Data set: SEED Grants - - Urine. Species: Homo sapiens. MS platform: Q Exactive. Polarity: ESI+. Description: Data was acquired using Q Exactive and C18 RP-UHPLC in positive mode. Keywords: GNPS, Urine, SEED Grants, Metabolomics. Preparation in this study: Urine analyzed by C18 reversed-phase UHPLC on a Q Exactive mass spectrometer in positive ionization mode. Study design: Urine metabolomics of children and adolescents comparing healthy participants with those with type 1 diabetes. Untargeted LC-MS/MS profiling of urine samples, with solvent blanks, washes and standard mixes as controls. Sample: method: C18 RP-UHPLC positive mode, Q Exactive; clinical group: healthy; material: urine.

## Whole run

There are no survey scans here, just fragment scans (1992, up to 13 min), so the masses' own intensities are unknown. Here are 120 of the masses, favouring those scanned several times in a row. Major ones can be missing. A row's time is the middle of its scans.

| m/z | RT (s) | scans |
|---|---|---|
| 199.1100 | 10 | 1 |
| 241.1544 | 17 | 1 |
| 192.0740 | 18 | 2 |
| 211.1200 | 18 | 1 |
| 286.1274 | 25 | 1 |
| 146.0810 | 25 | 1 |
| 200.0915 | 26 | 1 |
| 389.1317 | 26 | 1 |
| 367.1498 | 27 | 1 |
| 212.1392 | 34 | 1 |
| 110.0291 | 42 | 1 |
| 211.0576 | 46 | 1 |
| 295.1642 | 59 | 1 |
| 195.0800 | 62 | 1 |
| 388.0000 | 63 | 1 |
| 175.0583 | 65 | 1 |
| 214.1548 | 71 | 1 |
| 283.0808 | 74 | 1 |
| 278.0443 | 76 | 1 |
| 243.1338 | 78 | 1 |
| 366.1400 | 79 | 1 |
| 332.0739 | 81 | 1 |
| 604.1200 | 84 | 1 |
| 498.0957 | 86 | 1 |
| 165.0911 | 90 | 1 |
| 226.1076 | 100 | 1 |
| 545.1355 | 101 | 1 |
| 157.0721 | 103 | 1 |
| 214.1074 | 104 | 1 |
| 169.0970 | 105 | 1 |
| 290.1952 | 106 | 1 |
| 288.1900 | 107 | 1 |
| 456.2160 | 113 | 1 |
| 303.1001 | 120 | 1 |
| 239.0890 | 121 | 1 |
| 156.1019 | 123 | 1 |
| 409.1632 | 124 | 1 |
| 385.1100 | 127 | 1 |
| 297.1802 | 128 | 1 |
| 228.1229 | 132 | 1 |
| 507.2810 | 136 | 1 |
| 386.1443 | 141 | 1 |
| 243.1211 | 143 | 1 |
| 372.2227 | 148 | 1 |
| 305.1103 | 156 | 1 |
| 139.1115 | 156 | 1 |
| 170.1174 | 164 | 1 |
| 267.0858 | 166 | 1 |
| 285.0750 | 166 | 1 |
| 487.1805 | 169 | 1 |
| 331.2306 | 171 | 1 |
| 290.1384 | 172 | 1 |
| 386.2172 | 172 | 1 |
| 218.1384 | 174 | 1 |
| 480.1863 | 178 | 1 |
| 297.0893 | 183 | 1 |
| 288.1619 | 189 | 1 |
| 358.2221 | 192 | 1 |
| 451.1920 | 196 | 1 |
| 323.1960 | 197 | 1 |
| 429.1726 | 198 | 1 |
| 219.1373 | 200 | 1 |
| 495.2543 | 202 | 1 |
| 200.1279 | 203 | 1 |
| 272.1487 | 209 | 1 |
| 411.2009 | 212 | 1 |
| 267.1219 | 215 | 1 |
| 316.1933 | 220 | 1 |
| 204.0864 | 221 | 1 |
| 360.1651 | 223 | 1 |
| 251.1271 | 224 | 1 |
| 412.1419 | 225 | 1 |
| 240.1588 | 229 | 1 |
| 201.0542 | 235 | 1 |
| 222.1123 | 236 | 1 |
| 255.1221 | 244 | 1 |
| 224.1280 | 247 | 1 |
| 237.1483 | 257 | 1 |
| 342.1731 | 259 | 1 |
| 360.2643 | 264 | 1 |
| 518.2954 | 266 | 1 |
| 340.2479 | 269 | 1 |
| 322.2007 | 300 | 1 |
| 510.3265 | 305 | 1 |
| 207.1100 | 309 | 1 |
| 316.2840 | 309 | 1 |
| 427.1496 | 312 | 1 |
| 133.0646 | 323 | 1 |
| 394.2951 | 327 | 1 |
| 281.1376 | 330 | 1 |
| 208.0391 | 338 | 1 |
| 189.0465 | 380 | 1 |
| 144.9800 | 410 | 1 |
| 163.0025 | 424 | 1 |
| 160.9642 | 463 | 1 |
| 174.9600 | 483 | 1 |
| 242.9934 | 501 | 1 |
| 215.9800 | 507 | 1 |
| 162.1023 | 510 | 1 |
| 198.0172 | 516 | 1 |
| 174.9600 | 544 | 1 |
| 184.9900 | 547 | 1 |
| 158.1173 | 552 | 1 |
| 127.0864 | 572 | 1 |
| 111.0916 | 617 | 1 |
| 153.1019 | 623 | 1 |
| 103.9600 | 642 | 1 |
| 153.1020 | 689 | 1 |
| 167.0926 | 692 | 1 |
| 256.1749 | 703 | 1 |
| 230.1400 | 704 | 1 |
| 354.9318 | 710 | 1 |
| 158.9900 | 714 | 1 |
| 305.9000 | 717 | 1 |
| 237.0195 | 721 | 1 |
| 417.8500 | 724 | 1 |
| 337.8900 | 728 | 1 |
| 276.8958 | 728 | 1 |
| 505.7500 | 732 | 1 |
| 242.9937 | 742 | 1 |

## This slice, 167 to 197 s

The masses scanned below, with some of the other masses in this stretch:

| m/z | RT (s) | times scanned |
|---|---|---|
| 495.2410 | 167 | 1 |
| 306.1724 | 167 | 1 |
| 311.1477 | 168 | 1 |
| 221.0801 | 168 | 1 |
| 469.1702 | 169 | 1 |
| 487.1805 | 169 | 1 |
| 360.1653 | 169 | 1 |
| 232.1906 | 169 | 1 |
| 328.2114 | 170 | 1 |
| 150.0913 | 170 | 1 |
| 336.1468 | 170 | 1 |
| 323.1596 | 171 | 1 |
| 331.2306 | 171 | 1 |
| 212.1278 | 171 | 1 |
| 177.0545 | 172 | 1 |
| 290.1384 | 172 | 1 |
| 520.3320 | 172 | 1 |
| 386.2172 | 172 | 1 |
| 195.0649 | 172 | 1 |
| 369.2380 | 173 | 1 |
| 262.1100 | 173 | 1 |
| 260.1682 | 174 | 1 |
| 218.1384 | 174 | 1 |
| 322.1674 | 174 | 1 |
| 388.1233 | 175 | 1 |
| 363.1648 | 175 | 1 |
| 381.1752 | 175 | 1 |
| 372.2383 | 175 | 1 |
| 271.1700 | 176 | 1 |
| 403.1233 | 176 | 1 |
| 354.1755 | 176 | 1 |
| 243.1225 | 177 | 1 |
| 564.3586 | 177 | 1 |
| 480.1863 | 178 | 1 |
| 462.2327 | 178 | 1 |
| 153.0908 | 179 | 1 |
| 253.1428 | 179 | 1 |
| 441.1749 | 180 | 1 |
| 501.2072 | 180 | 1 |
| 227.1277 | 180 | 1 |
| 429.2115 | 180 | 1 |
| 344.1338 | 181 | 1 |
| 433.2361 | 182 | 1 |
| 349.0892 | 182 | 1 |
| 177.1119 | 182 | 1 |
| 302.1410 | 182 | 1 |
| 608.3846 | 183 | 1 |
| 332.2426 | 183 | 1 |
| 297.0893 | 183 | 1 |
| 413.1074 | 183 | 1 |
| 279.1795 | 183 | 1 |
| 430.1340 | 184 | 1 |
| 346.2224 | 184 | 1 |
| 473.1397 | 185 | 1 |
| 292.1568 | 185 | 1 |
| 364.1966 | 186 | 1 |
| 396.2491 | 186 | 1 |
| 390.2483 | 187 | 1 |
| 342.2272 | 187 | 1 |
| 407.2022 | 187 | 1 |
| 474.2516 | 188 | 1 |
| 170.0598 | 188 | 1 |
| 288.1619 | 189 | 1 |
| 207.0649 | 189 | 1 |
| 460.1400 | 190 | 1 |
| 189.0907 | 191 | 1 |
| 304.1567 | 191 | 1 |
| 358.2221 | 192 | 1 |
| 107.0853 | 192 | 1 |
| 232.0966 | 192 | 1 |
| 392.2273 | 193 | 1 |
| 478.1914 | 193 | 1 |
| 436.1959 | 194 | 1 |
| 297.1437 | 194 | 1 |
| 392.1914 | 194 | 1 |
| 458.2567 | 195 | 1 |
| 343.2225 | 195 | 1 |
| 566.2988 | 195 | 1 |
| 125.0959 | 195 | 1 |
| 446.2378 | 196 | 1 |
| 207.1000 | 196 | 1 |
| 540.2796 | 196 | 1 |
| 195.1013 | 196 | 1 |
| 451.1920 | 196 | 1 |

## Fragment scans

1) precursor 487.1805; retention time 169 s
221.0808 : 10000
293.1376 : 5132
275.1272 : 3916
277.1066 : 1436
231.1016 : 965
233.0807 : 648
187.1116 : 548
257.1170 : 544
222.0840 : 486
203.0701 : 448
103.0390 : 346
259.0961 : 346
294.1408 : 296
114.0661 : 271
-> Fragments: 293.1376 C16H21O5+, 221.0808 C12H13O4+. Tentative composition C22H31O12+.

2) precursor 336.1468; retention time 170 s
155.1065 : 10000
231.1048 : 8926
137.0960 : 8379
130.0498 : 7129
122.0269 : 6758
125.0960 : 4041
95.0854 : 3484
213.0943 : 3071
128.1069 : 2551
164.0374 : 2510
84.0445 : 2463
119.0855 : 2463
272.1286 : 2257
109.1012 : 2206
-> Fragment formulas: 231.1048 C11H19O3S+, 155.1065 C9H15O2+. C14H26NO6S+ fits the precursor's mass; [M+H]+ of C14H25NO6S. Structure not assigned.

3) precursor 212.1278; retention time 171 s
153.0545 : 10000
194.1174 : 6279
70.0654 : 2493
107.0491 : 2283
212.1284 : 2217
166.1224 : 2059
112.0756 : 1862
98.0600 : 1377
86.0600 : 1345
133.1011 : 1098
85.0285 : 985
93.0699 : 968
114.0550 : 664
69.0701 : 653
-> Assigned ions: 194.1174 C11H16NO2+, 153.0545 C8H9O3+, 70.0654 C4H8N+. Ion formula C11H18NO3+; adduct and structure open.

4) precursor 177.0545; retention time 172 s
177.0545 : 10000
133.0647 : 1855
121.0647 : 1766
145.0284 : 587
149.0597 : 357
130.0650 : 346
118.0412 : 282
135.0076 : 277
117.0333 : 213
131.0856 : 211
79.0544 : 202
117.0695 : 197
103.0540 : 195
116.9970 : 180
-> Assigned product ions: 149.0597 C9H9O2+, 145.0284 C9H5O2+, 133.0647 C9H9O+, 121.0647 C8H9O+, 117.0333 C8H5O+, 79.0544 C6H7+. Ion formula C10H9O3+; adduct and structure open.

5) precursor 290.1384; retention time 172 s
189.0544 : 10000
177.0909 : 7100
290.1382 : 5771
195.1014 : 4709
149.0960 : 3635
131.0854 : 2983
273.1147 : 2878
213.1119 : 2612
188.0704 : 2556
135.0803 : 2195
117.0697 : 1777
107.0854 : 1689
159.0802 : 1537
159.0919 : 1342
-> Assigned product ions: 195.1014 C11H15O3+, 189.0544 C11H9O3+, 177.0909 C11H13O2+, 149.0960 C10H13O+. Ion formula C16H20NO4+; adduct and structure open.

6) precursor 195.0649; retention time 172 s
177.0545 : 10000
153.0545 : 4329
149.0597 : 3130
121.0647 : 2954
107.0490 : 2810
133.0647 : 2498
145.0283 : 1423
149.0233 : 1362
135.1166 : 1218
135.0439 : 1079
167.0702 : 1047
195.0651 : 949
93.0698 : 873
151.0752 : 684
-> Fragments: 177.0545 C10H9O3+, 153.0545 C8H9O3+. Ion formula C10H11O4+; adduct and structure open.

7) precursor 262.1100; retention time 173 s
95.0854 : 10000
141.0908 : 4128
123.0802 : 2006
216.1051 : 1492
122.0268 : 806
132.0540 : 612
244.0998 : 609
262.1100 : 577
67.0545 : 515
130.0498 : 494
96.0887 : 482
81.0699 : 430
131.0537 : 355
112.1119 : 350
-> Assigned product ions: 141.0908 C8H13O2+, 123.0802 C8H11O+, 95.0854 C7H11+. Ion formula C11H20NO4S+; adduct and structure open.

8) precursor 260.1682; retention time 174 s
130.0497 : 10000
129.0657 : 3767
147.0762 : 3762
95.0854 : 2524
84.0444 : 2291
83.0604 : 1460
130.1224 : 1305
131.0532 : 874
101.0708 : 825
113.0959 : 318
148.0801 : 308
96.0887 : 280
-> [M+H]+ of C12H22N2O4; a weak lead is 4-methylhexanoylglutamine, CCC(C)CCC(=O)NC(CCC(N)=O)C(=O)O or something close to it. Likely class: Carboxylic acids and derivatives. What was isolated is the M+1 isotope of that ion.

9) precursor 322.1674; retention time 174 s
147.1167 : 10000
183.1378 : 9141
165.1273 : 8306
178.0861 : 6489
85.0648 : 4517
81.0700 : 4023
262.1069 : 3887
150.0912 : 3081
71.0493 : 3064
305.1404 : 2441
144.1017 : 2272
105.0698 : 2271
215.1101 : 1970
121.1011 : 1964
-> Peaks explained: 183.1378 C11H19O2+, 165.1273 C11H17O+, 147.1167 C11H15+. C14H28NO5S+; most likely C14H27NO5S as [M+H]+. No structure assigned. Likely class: Carboxylic acids and derivatives.

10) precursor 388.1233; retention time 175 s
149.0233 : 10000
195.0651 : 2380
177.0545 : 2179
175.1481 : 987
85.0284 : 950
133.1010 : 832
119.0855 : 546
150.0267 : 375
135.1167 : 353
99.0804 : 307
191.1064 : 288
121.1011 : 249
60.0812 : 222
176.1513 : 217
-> Fragments: 195.0651 C10H11O4+, 177.0545 C10H9O3+, 175.1481 C13H19+, 149.0233 C8H5O3+. [M+NH4]+ of C16H18O10; a weak lead is CCOC(=O)c1ccccc1C(=O)OC1OC(C(=O)O)C(O)C(O)C1O or something close to it.

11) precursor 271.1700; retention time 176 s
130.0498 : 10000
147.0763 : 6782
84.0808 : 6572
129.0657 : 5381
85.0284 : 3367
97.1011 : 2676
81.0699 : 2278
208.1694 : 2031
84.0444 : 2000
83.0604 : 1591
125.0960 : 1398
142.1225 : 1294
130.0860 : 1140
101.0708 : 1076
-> Small ions: 97.1011 C7H13+, 85.0284 C4H5O2+, 84.0808 C5H10N+, 83.0604 C4H7N2+, 81.0699 C6H9+. Often a marker: 84.0808 (lysine or pipecolate immonium); isomers are possible.

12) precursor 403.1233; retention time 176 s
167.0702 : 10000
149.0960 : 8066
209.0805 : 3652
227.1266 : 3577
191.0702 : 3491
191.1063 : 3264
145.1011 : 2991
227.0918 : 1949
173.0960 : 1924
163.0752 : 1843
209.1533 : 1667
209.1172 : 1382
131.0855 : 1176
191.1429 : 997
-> Fragments: 209.0805 C11H13O4+, 191.1063 C12H15O2+, 191.0702 C11H11O3+, 167.0702 C9H11O3+, 149.0960 C10H13O+, 145.1011 C11H13+. C17H23O11+; most likely C17H22O11 as [M+H]+. No structure assigned.

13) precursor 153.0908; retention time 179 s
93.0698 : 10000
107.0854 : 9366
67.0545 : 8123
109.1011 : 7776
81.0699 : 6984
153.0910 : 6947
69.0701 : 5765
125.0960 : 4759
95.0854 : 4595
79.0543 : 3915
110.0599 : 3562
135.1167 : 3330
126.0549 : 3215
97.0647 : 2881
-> Assigned product ions: 109.1011 C8H13+, 107.0854 C8H11+, 93.0698 C7H9+, 67.0545 C5H7+. Ion formula C9H13O2+; adduct and structure open.

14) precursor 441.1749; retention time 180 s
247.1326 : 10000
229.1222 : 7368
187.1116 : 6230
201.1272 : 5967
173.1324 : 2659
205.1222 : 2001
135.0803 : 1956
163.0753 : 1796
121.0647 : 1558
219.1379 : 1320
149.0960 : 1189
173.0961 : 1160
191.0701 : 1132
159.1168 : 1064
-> Fragment formulas: 247.1326 C15H19O3+, 229.1222 C15H17O2+, 187.1116 C13H15O+. C21H29O10+; most likely C21H28O10 as [M+H]+. No structure assigned.

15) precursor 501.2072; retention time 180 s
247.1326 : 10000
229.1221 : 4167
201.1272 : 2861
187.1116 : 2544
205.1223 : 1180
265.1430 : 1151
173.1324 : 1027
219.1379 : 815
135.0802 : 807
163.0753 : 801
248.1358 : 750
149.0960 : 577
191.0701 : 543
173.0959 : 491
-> Tentative formulas, best first: C22H33N2O11+, score 0.68. If C22H33N2O11+: peaks explained: 247.1326 C15H19O3+, 229.1221 C15H17O2+.

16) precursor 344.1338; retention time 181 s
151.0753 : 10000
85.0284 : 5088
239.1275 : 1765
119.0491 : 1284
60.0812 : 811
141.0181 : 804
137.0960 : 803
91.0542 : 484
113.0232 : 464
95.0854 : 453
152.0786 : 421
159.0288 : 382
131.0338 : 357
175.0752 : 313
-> Fragments: 151.0753 C9H11O2+, 85.0284 C4H5O2+. Ion formula C15H22NO8+; adduct and structure open.

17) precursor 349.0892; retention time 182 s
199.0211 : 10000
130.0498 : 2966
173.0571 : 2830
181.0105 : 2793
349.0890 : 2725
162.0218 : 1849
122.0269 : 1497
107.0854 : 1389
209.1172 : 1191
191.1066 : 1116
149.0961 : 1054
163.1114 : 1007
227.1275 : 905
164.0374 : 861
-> Assigned ions: 199.0211 C6H8NaO6+, 173.0571 C9H10NaO2+. C15H18NaO8+; most likely C15H18O8 as [M+Na]+. No structure assigned.

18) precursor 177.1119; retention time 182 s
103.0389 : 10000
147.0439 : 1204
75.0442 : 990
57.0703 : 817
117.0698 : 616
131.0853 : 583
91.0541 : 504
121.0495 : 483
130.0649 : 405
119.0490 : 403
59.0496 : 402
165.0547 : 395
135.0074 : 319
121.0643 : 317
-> Fragment formulas: 121.0495 C4H9O4+, 103.0389 C4H7O3+, 91.0541 C7H7+, 75.0442 C3H7O2+, 59.0496 C3H7O+, 57.0703 C4H9+. C8H17O4+; most likely C8H16O4 as [M+H]+. No structure assigned.
Candidates for C8H16O4 [M+H]+, with the chance of each: (2-butoxyethoxy)acetic acid, CCCCOCCOCC(=O)O: 0.18 | 2-butoxyethyl 2-hydroxyacetate, CCCCOCCOC(=O)CO: 0.03 | not listed: 0.79

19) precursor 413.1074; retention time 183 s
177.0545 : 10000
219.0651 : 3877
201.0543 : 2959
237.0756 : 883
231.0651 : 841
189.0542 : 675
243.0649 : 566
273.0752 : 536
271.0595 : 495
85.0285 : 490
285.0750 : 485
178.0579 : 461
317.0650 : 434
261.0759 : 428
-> Assigned ions: 219.0651 C12H11O4+, 177.0545 C10H9O3+. C18H21O11+; most likely C18H20O11 as [M+H]+. No structure assigned.

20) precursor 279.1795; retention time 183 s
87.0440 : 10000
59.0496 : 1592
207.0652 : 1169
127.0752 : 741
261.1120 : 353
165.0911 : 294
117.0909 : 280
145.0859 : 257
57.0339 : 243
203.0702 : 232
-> Assigned ions: 127.0752 C7H11O2+, 87.0440 C4H7O2+, 59.0496 C3H7O+. C13H27O6+; most likely C13H26O6 as [M+H]+. No structure assigned.

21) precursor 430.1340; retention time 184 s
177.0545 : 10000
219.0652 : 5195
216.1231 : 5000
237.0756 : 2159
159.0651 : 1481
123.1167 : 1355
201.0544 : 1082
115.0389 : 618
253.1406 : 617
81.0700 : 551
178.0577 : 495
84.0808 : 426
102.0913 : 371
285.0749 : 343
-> Elutes with scan 19, and together they fit one molecule, C18H20O11, as [M+H]+ there and [M+NH4]+ here. So this ion is probably C18H24NO11+.

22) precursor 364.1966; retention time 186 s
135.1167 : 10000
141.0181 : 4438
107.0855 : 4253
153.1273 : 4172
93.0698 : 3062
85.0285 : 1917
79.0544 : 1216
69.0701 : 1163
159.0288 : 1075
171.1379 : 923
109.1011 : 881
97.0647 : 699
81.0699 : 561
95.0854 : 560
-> Fragment formulas: 153.1273 C10H17O+, 141.0181 C6H5O4+, 135.1167 C10H15+, 107.0855 C8H11+. C16H30NO8+; most likely C16H26O8 as [M+NH4]+. No structure assigned.

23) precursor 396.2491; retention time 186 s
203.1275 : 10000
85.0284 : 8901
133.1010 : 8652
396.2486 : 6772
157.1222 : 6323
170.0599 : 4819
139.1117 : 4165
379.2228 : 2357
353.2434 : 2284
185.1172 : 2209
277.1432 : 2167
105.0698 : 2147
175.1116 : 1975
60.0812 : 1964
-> Fragment formulas: 203.1275 C10H19O4+, 133.1010 C10H13+, 85.0284 C4H5O2+. Formula C20H33N3O5 ([M+H]+), rings plus double bonds: 6. No structure assigned.

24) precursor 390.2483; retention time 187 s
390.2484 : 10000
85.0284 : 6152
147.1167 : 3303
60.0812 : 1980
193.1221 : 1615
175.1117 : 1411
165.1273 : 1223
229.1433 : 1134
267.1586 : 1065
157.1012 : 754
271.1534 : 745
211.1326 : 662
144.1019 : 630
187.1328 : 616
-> Fragment formulas: 147.1167 C11H15+, 85.0284 C4H5O2+. C19H36NO7+; most likely C19H35NO7 as [M+H]+. No structure assigned.

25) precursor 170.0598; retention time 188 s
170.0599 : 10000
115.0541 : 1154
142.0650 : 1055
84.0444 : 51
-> Ion formula C11H8NO+; adduct and structure open.
Candidates for C11H9NO2 [M+H-H2O]+, with the chance of each: 3-amino-2-naphthoic acid, Nc1cc2ccccc2cc1C(=O)O: 0.26 | not listed: 0.74

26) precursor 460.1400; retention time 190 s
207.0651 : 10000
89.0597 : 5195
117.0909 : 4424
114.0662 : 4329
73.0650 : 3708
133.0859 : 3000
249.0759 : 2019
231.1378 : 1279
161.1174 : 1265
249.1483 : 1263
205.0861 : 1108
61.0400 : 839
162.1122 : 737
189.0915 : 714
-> Small ions: 133.0859 C6H13O3+, 117.0909 C6H13O2+, 114.0662 C4H8N3O+, 89.0597 C4H9O2+, 73.0650 C4H9O+. Often a marker: 133.0859 (polyethylene glycol unit), 89.0597 (polyethylene glycol unit); isomers are possible.

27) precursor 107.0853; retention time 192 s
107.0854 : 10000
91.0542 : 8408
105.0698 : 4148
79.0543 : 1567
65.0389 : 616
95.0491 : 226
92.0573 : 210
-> Assigned ions: 91.0542 C7H7+, 79.0543 C6H7+, 65.0389 C5H5+. Ion formula C8H11+; adduct and structure open.

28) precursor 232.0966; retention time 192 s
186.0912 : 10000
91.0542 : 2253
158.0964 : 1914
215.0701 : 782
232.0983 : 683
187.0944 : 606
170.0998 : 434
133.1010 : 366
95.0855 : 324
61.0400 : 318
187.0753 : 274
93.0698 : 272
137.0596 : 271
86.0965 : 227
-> Peaks explained: 215.0701 C13H11O3+, 186.0912 C12H12NO+, 158.0964 C11H12N+, 91.0542 C7H7+. Ion formula C13H14NO3+; adduct and structure open.

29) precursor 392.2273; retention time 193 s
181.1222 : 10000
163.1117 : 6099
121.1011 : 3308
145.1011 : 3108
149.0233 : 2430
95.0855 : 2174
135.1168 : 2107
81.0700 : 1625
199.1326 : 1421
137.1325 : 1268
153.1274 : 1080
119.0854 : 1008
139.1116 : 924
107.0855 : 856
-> Assigned product ions: 181.1222 C11H17O2+, 163.1117 C11H15O+, 149.0233 C8H5O3+, 145.1011 C11H13+, 121.1011 C9H13+, 95.0855 C7H11+. C18H34NO8+; most likely C18H30O8 as [M+NH4]+. No structure assigned.

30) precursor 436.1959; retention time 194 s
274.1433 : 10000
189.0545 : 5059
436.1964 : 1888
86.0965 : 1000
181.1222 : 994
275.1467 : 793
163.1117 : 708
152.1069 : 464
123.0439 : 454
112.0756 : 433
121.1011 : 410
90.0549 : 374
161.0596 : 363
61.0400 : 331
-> Fragments: 274.1433 C16H20NO3+, 189.0545 C11H9O3+, 86.0965 C5H12N+. C22H30NO8+; most likely C22H29NO8 as [M+H]+. No structure assigned.

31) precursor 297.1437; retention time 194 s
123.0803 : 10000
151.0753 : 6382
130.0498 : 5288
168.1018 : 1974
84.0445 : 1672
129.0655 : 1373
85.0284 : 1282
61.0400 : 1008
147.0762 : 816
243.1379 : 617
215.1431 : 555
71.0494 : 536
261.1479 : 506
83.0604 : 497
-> Level 3: related to the [M+H]+ ion of a known compound, CC=CC=CC(=O)NC(CCC(N)=O)C(=O)O, with +C3H4O (+56.0262 Da). (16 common, 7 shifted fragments) Likely C14H20N2O5, observed as [M+H]+. The scaffold is a hypothesis.

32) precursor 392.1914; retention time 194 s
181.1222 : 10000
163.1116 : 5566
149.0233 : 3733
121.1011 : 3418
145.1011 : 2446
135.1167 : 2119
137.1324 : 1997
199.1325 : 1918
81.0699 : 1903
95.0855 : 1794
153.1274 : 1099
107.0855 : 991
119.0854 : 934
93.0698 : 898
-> C17H30NO9+; most likely C17H26O9 as [M+NH4]+. No structure assigned.

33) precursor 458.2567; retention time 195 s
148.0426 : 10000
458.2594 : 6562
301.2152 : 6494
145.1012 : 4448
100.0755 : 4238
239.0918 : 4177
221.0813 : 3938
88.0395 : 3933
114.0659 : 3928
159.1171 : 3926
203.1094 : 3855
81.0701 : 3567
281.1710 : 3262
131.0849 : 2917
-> Assigned product ions: 301.2152 C20H29O2+, 239.0918 C12H15O5+, 221.0813 C12H13O4+, 148.0426 C5H10NO2S+, 145.1012 C11H13+, 100.0755 C5H10NO+. Tentative composition C23H40NO6S+.

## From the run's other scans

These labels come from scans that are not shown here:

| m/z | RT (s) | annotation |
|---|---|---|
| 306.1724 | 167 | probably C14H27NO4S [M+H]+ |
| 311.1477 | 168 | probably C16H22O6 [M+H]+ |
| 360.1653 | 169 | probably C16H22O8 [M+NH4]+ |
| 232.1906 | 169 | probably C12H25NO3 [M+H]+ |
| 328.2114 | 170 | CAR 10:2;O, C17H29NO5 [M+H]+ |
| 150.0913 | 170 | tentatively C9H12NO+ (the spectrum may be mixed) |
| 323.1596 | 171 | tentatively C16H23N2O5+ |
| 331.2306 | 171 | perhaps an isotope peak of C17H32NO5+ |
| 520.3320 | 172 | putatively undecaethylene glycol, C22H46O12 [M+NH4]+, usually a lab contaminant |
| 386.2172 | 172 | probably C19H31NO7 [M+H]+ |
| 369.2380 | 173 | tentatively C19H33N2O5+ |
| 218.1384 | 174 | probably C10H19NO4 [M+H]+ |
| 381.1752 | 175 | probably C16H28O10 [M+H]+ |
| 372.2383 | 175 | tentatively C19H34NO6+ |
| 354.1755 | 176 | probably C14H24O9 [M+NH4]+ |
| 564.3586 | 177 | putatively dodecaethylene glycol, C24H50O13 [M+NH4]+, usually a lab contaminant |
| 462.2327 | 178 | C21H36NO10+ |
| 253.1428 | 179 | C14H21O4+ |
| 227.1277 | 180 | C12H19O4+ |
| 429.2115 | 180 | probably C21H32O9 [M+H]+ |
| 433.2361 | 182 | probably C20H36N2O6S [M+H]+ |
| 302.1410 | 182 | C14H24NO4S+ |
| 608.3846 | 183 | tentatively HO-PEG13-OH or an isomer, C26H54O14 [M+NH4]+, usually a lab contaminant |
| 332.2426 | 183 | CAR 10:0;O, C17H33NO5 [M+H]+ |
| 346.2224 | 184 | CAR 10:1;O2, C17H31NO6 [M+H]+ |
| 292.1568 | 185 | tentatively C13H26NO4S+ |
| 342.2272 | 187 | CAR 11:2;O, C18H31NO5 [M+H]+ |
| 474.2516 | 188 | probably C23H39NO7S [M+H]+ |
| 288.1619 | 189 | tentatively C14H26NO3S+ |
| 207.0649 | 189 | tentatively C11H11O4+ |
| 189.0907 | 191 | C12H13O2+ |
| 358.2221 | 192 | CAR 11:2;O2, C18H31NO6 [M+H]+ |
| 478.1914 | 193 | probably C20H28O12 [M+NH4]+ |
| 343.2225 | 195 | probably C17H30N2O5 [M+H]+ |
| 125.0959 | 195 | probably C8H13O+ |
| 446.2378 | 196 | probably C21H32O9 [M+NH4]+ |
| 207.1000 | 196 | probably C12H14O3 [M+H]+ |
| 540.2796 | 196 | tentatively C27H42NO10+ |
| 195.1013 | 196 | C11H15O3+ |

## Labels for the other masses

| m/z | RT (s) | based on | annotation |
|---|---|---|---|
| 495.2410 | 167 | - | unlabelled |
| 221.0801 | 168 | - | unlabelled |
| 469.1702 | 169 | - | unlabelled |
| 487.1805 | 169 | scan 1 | tentatively C22H31O12+ |
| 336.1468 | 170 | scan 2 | probably C14H25NO6S [M+H]+ |
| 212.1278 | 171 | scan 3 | C11H18NO3+ |
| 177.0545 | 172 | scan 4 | C10H9O3+ |
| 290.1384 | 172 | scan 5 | C16H20NO4+ |
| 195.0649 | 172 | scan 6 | C10H11O4+ |
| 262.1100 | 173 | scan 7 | C11H20NO4S+ |
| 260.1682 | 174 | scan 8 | perhaps an isotope peak of C12H23N2O4+ |
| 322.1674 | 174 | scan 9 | probably C14H27NO5S [M+H]+ |
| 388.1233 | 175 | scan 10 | tentatively CCOC(=O)c1ccccc1C(=O)OC1OC(C(=O)O)C(O)C(O)C1O or an isomer, C16H18O10 [M+NH4]+ |
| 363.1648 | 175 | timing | probably [M+H-H2O]+ of the molecule that gives 381.1752 (C16H28O10) |
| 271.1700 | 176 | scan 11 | unlabelled |
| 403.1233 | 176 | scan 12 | probably C17H22O11 [M+H]+ |
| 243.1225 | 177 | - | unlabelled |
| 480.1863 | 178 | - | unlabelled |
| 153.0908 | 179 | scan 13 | C9H13O2+ |
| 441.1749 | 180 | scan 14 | probably C21H28O10 [M+H]+ |
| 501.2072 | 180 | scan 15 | unlabelled |
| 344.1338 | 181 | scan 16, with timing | probably [M+NH4]+ of the molecule that gives 349.0892 (C15H18O8) |
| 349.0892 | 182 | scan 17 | probably C15H18O8 [M+Na]+ |
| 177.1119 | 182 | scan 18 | probably C8H16O4 [M+H]+ |
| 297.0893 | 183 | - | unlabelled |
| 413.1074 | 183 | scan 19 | probably C18H20O11 [M+H]+ |
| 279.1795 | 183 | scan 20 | probably C13H26O6 [M+H]+ |
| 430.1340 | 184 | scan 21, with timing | probably [M+NH4]+ of the molecule that gives 413.1074 (C18H20O11) |
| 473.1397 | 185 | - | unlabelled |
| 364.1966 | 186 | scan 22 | probably C16H26O8 [M+NH4]+ |
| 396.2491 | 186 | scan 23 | probably C20H33N3O5 [M+H]+ |
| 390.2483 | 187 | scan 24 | probably C19H35NO7 [M+H]+ |
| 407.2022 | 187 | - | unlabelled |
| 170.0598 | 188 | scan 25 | C11H8NO+ |
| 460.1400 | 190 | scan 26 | unlabelled |
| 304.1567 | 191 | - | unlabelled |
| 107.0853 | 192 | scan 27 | C8H11+ |
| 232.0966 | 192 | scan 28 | C13H14NO3+ |
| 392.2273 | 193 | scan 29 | probably C18H30O8 [M+NH4]+ |
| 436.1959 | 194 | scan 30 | probably C22H29NO8 [M+H]+ |
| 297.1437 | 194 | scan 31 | probably C14H20N2O5 [M+H]+ |
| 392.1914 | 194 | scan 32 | probably C17H26O9 [M+NH4]+ |
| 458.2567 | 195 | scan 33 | tentatively C23H40NO6S+ |
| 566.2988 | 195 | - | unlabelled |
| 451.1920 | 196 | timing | probably [M+Na]+ of the molecule that gives 446.2378 (C21H32O9) |

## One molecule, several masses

- At 175 s, 2 masses probably come from one molecule, C16H28O10: 381.1752 [M+H]+ and 363.1648 [M+H-H2O]+.
- At 182 s, 2 masses probably come from one molecule, C15H18O8: 349.0892 [M+Na]+ and 344.1338 [M+NH4]+.
- At 183 s, 2 masses probably come from one molecule, C18H20O11: 413.1074 [M+H]+ and 430.1340 [M+NH4]+.
- At 196 s, 2 masses probably come from one molecule, C21H32O9: 446.2378 [M+NH4]+ and 451.1920 [M+Na]+.